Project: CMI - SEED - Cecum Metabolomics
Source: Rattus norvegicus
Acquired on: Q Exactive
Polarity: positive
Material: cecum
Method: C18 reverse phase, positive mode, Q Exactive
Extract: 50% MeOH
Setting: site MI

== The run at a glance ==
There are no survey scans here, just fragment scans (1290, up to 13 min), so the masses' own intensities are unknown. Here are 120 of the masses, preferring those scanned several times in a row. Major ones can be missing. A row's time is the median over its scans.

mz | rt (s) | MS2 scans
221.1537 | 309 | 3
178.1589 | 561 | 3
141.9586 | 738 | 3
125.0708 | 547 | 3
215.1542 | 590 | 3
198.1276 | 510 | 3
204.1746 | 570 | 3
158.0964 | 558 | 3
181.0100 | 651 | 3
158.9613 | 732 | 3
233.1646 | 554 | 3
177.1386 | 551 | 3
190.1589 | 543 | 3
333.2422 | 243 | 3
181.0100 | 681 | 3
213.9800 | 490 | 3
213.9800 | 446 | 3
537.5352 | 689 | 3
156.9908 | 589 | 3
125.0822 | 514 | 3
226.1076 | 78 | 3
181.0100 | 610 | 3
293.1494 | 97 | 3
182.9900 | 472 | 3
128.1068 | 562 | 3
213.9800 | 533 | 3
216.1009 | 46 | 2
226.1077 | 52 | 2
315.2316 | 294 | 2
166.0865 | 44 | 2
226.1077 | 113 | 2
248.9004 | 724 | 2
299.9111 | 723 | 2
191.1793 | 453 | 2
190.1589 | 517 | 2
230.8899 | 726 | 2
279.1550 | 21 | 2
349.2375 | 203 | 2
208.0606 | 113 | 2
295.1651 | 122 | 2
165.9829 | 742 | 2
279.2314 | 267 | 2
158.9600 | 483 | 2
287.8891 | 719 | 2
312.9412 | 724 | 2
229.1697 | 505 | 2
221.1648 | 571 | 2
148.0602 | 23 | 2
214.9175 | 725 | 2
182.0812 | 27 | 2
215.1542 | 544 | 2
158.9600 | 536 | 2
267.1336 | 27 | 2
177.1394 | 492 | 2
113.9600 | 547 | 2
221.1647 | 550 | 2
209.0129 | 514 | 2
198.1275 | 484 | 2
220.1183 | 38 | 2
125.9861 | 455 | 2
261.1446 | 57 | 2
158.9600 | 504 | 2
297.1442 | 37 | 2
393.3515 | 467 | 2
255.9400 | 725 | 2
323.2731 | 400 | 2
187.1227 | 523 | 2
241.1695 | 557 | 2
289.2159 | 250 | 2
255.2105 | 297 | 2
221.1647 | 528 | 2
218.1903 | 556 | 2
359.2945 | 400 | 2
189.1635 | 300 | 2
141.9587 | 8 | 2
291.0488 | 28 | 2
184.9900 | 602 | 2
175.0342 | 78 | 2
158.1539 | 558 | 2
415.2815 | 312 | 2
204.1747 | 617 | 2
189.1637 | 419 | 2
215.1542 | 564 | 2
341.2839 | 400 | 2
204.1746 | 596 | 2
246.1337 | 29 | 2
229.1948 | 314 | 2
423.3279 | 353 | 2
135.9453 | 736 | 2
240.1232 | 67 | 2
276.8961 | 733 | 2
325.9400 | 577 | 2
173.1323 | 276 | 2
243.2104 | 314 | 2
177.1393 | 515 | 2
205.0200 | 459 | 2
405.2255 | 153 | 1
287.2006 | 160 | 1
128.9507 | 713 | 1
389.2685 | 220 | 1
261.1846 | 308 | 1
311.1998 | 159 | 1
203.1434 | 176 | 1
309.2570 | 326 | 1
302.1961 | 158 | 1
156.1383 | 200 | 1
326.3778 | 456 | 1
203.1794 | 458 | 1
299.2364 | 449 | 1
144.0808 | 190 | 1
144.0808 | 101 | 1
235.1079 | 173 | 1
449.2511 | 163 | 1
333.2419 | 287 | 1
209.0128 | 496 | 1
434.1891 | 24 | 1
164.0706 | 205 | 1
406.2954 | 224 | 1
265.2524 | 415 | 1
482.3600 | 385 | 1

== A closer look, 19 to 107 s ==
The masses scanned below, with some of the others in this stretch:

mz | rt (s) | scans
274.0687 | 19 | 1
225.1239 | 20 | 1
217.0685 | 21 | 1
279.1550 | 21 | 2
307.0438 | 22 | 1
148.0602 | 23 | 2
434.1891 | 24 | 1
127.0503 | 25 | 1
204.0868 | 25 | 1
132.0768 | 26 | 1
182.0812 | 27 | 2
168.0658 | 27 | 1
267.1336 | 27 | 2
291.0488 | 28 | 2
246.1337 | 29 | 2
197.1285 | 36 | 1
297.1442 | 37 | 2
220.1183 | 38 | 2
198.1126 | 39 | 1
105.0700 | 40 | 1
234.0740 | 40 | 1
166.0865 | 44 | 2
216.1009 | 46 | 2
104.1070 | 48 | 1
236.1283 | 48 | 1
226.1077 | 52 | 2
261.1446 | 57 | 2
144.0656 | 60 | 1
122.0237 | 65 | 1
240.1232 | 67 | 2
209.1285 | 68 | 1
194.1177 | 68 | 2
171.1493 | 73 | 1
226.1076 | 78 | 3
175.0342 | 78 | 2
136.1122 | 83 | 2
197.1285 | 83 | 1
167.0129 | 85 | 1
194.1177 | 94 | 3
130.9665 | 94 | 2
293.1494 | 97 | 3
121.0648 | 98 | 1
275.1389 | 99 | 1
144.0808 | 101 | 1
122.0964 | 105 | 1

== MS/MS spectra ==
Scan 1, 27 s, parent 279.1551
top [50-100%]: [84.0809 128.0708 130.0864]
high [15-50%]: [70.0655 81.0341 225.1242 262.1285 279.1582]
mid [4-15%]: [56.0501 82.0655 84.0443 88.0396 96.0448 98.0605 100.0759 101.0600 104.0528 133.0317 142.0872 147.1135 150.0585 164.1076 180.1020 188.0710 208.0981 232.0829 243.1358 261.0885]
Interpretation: Ion C11H23N2O6+, likely [M+H]+ of C11H22N2O6; structure open. Confidence 0.95.
Candidates for C11H22N2O6 [M+H]+, with the chance of each: NC(CCCCNCC(=O)C(O)C(O)CO)C(=O)O: 0.40; NC(CCCCNCC1(O)OCC(O)C1O)C(=O)O: 0.23; other: 0.37
Annotated peaks: 279.1582: C11H23N2O6+ (precursor); 262.1285: C11H20NO6+; 225.1242: C11H17N2O3+; 180.1020: C10H14NO2+; 164.1076: C10H14NO+; 147.1135: C6H15N2O2+; 142.0872: C7H12NO2+; 130.0864: C6H12NO2+; 128.0708: C6H10NO2+; 101.0600: C5H9O2+; 100.0759: C5H10NO+; 98.0605: C5H8NO+; 96.0448: C5H6NO+; 88.0396: C3H6NO2+; 84.0809: C5H10N+; 84.0443: C4H6NO+; 82.0655: C5H8N+; 81.0341: C5H5O+; 70.0655: C4H8N+; 56.0501: C3H6N+

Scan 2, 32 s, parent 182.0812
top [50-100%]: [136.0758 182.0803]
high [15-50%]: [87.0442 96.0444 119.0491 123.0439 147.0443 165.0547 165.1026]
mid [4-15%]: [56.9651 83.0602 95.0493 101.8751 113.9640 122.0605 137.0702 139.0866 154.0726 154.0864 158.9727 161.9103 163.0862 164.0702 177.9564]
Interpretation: Formula C9H11NO3, ion [M+H]+. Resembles Tyrosine (NC(Cc1ccc(O)cc1)C(=O)O) but not peak for peak; possibly an isomer.
Annotated peaks: 182.0803: C9H12NO3+ (precursor); 165.0547: C9H9O3+; 147.0443: C9H7O2+; 136.0758: C8H10NO+; 123.0439: C7H7O2+; 119.0491: C8H7O+; 95.0493: C6H7O+

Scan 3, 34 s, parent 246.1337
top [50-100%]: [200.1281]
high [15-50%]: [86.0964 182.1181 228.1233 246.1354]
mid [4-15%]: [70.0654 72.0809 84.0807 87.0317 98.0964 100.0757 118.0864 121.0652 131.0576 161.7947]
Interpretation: Ion formula C11H20NO5+; adduct and structure open. Confidence 1.00.
Annotated peaks: 246.1354: C11H20NO5+ (precursor); 228.1233: C11H18NO4+; 200.1281: C10H18NO3+; 182.1181: C10H16NO2+; 121.0652: C8H9O+; 118.0864: C5H12NO2+; 100.0757: C5H10NO+; 98.0964: C6H12N+; 86.0964: C5H12N+; 84.0807: C5H10N+; 72.0809: C4H10N+; 70.0654: C4H8N+

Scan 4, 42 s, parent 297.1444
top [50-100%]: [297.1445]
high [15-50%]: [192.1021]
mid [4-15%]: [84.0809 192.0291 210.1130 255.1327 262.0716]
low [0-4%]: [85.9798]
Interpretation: Ion C14H21N2O5+, likely [M+H]+ of C14H20N2O5; structure open. Confidence 0.93. Likely class: Carboxylic acids and derivatives.
Candidates for C14H20N2O5 [M+H]+, with the chance of each: CC(=O)NC(CCCCn1cc(O)c(=O)cc1C)C(=O)O (in silico): 0.05; CC(=O)NC(CCCCNCC(=O)c1ccco1)C(=O)O (in silico): 0.05; other: 0.90
Annotated peaks: 297.1445: C14H21N2O5+ (precursor); 210.1130: C11H16NO3+; 192.1021: C11H14NO2+; 84.0809: C5H10N+

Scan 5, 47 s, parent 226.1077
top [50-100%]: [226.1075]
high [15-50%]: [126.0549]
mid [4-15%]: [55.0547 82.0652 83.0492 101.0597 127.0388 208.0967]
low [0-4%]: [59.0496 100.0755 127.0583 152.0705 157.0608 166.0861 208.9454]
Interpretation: Ion C11H16NO4+, likely [M+H]+ of C11H15NO4; structure open. Confidence 0.95.
Candidates for C11H15NO4 [M+H]+, with the chance of each: 5-(3-hydroxy-2-methyl-4-oxo-1-pyridinyl)pentanoic acid, Cc1c(O)c(=O)ccn1CCCCC(=O)O: 0.17; Cc1cc(O)cc(=O)n1CCCCC(=O)O (in silico): 0.06; other: 0.77
Annotated peaks: 226.1075: C11H16NO4+ (precursor); 208.0967: C11H14NO3+; 127.0388: C6H7O3+; 126.0549: C6H8NO2+; 101.0597: C5H9O2+; 83.0492: C5H7O+; 82.0652: C5H8N+; 55.0547: C4H7+

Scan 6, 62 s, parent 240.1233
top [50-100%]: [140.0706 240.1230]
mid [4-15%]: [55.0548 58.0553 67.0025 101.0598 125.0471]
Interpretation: Ion formula C12H18NO4+; adduct and structure open. Confidence 0.99.
Candidates for C12H17NO4 [M+H]+, with the chance of each: CCc1c(O)c(=O)ccn1CCCCC(=O)O (in silico): 0.17; other: 0.83
Annotated peaks: 240.1230: C12H18NO4+ (precursor); 140.0706: C7H10NO2+; 101.0598: C5H9O2+; 55.0548: C4H7+

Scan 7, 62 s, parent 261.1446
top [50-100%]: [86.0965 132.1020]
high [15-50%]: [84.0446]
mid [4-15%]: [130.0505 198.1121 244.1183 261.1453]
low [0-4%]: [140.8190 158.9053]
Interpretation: gamma-Glutamylleucine, C11H20N2O5, [M+H]+, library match (level 2). SMILES CC(C)CC(N=C(O)CCC(N)C(=O)O)C(=O)O Isomers are not excluded.
Annotated peaks: 261.1453: C11H21N2O5+ (precursor); 244.1183: C11H18NO5+; 198.1121: C10H16NO3+; 132.1020: C6H14NO2+; 130.0505: C5H8NO3+; 86.0965: C5H12N+; 84.0446: C4H6NO+

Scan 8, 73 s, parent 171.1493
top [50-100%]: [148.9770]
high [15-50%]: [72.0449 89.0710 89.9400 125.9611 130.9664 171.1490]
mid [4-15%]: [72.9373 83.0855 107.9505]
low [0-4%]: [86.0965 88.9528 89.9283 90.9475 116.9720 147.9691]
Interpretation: Tentative composition C9H19N2O+. Some main peaks are unassigned, so the spectrum may be mixed.

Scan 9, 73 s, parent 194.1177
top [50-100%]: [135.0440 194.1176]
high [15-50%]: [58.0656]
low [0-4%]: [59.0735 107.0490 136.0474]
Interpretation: Tentatively (4-carboxyphenyl)methyl-trimethylazanium, C[N+](C)(C)Cc1ccc(C(=O)O)cc1 (C11H16NO2, [M]+). Confidence 0.58.
Candidates for C11H16NO2 [M]+, with the chance of each: (4-carboxyphenyl)methyl-trimethylazanium, C[N+](C)(C)Cc1ccc(C(=O)O)cc1: 0.58; (3-carboxyphenyl)methyl-trimethylazanium, C[N+](C)(C)Cc1cccc(C(=O)O)c1: 0.06; other: 0.36
Annotated peaks: 194.1176: C11H16NO2+ (precursor); 135.0440: C8H7O2+; 107.0490: C7H7O+; 58.0656: C3H8N+

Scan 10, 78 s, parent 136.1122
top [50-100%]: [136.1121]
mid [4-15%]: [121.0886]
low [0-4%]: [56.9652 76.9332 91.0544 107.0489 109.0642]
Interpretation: Ion formula C9H14N+; adduct and structure open. Confidence 1.00.
Annotated peaks: 136.1121: C9H14N+ (precursor); 121.0886: C8H11N+•; 91.0544: C7H7+

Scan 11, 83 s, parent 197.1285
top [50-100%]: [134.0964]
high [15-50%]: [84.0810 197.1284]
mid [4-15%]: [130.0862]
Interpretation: Likely alpha-Amino-1H-pyrrole-1-hexanoic acid, NC(CCCCn1cccc1)C(=O)O (C10H16N2O2, [M+H]+). Confidence 0.72.
Candidates for C10H16N2O2 [M+H]+, with the chance of each: alpha-Amino-1H-pyrrole-1-hexanoic acid, NC(CCCCn1cccc1)C(=O)O: 0.72; other: 0.28
Annotated peaks: 197.1284: C10H17N2O2+ (precursor); 134.0964: C9H12N+; 130.0862: C6H12NO2+ (*CCCCC(N)C(=O)O); 84.0810: C5H10N+

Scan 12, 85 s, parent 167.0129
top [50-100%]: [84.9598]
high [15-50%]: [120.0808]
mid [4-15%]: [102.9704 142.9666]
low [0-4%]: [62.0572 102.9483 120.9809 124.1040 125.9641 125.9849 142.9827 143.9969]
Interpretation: Probably not a sample metabolite as such: calcium adduct ion, CaC5H7N2O2+. Confidence 0.86.

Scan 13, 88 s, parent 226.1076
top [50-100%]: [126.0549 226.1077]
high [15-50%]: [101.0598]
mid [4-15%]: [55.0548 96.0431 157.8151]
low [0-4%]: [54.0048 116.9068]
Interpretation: Tentative composition C11H16NO4+. Confidence 0.63.
Candidates for C11H15NO4 [M+H]+, with the chance of each: 5-(3-hydroxy-2-methyl-4-oxo-1-pyridinyl)pentanoic acid, Cc1c(O)c(=O)ccn1CCCCC(=O)O: 0.35; other: 0.65
Annotated peaks: 226.1077: C11H16NO4+ (precursor); 126.0549: C6H8NO2+; 101.0598: C5H9O2+; 55.0548: C4H7+

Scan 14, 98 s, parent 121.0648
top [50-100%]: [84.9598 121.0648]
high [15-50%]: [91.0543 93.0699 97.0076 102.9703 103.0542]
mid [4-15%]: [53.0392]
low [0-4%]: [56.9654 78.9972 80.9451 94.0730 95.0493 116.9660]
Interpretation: Ion formula C8H9O+; adduct and structure open. Confidence 0.96.
Annotated peaks: 121.0648: C8H9O+ (precursor); 103.0542: C8H7+; 93.0699: C7H9+; 91.0543: C7H7+; 53.0392: C4H5+

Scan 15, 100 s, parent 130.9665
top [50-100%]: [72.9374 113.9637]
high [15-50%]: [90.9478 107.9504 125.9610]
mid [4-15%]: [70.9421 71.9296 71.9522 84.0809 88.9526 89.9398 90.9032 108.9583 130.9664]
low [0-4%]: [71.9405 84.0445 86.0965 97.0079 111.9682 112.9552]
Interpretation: Reads as inorganic or metal-containing ion. Confidence 0.80.

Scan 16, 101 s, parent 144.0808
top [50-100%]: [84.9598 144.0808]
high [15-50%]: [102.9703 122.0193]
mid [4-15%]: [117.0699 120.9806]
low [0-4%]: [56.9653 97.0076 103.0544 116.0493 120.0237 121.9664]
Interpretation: Tentative composition C10H10N+. Some main peaks are unassigned, so the spectrum may be mixed.

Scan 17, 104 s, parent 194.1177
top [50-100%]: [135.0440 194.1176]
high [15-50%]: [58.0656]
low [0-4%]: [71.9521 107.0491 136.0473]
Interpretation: Tentatively (4-carboxyphenyl)methyl-trimethylazanium, C[N+](C)(C)Cc1ccc(C(=O)O)cc1 (C11H16NO2, [M]+). Confidence 0.58.
Candidates for C11H16NO2 [M]+, with the chance of each: (4-carboxyphenyl)methyl-trimethylazanium, C[N+](C)(C)Cc1ccc(C(=O)O)cc1: 0.58; (3-carboxyphenyl)methyl-trimethylazanium, C[N+](C)(C)Cc1cccc(C(=O)O)c1: 0.06; other: 0.36
Annotated peaks: 194.1176: C11H16NO2+ (precursor); 135.0440: C8H7O2+; 107.0491: C7H7O+; 58.0656: C3H8N+

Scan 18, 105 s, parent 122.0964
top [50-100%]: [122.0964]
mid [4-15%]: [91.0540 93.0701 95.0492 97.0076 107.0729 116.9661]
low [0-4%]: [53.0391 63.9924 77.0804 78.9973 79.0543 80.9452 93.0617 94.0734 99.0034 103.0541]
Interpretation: Ion C8H12N+, likely [M+H]+ of C8H11N; structure open.

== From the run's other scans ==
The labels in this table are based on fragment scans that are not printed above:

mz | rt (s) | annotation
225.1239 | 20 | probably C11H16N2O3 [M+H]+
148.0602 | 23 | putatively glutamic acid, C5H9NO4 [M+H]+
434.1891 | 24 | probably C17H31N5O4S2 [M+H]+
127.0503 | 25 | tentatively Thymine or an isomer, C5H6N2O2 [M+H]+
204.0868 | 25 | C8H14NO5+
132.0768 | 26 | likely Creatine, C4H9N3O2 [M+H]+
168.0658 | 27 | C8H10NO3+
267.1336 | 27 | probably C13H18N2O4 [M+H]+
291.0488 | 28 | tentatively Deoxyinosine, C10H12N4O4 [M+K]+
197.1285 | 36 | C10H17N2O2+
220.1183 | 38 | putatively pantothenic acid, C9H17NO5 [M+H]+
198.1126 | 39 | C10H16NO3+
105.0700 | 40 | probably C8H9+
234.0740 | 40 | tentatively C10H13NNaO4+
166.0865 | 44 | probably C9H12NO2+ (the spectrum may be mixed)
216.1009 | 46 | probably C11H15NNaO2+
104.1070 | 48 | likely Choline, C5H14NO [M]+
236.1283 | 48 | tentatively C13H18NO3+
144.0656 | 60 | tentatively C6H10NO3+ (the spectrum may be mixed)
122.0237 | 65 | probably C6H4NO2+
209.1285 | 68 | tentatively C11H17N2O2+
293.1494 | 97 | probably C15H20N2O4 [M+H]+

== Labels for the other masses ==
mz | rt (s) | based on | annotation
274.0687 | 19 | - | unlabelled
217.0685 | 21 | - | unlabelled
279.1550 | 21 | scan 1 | probably C11H22N2O6 [M+H]+
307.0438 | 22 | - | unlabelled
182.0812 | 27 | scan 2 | tentatively Tyrosine or an isomer, C9H11NO3 [M+H]+
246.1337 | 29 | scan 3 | C11H20NO5+
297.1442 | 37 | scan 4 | probably C14H20N2O5 [M+H]+
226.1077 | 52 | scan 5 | probably C11H15NO4 [M+H]+
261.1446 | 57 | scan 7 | putatively gamma-Glutamylleucine or an isomer, C11H20N2O5 [M+H]+
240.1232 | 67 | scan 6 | C12H18NO4+
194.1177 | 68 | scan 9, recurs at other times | tentatively (4-carboxyphenyl)methyl-trimethylazanium, C11H16NO2 [M]+, usually a lab contaminant (perhaps background, or a peak's tail)
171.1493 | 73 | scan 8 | tentatively C9H19N2O+ (the spectrum may be mixed)
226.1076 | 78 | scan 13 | tentatively C11H16NO4+
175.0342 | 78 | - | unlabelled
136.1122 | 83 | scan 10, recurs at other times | C9H14N+ (perhaps background, or a peak's tail)
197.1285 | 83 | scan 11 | likely alpha-Amino-1H-pyrrole-1-hexanoic acid, C10H16N2O2 [M+H]+
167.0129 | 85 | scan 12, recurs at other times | probably a calcium adduct ion (perhaps background, or a peak's tail)
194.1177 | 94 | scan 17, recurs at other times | tentatively (4-carboxyphenyl)methyl-trimethylazanium, C11H16NO2 [M]+, usually a lab contaminant (perhaps background, or a peak's tail)
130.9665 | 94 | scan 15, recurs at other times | probably an inorganic or metal-containing ion (perhaps background, or a peak's tail)
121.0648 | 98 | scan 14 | C8H9O+
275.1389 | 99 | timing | probably [M+H-H2O]+ of the molecule that gives 293.1494 (C15H20N2O4)
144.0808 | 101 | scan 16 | tentatively C10H10N+ (the spectrum may be mixed)
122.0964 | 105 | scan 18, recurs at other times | probably C8H11N [M+H]+ (perhaps background, or a peak's tail)

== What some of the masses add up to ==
- At 97 s, 2 masses probably come from one molecule, C15H20N2O4: 293.1494 [M+H]+ and 275.1389 [M+H-H2O]+.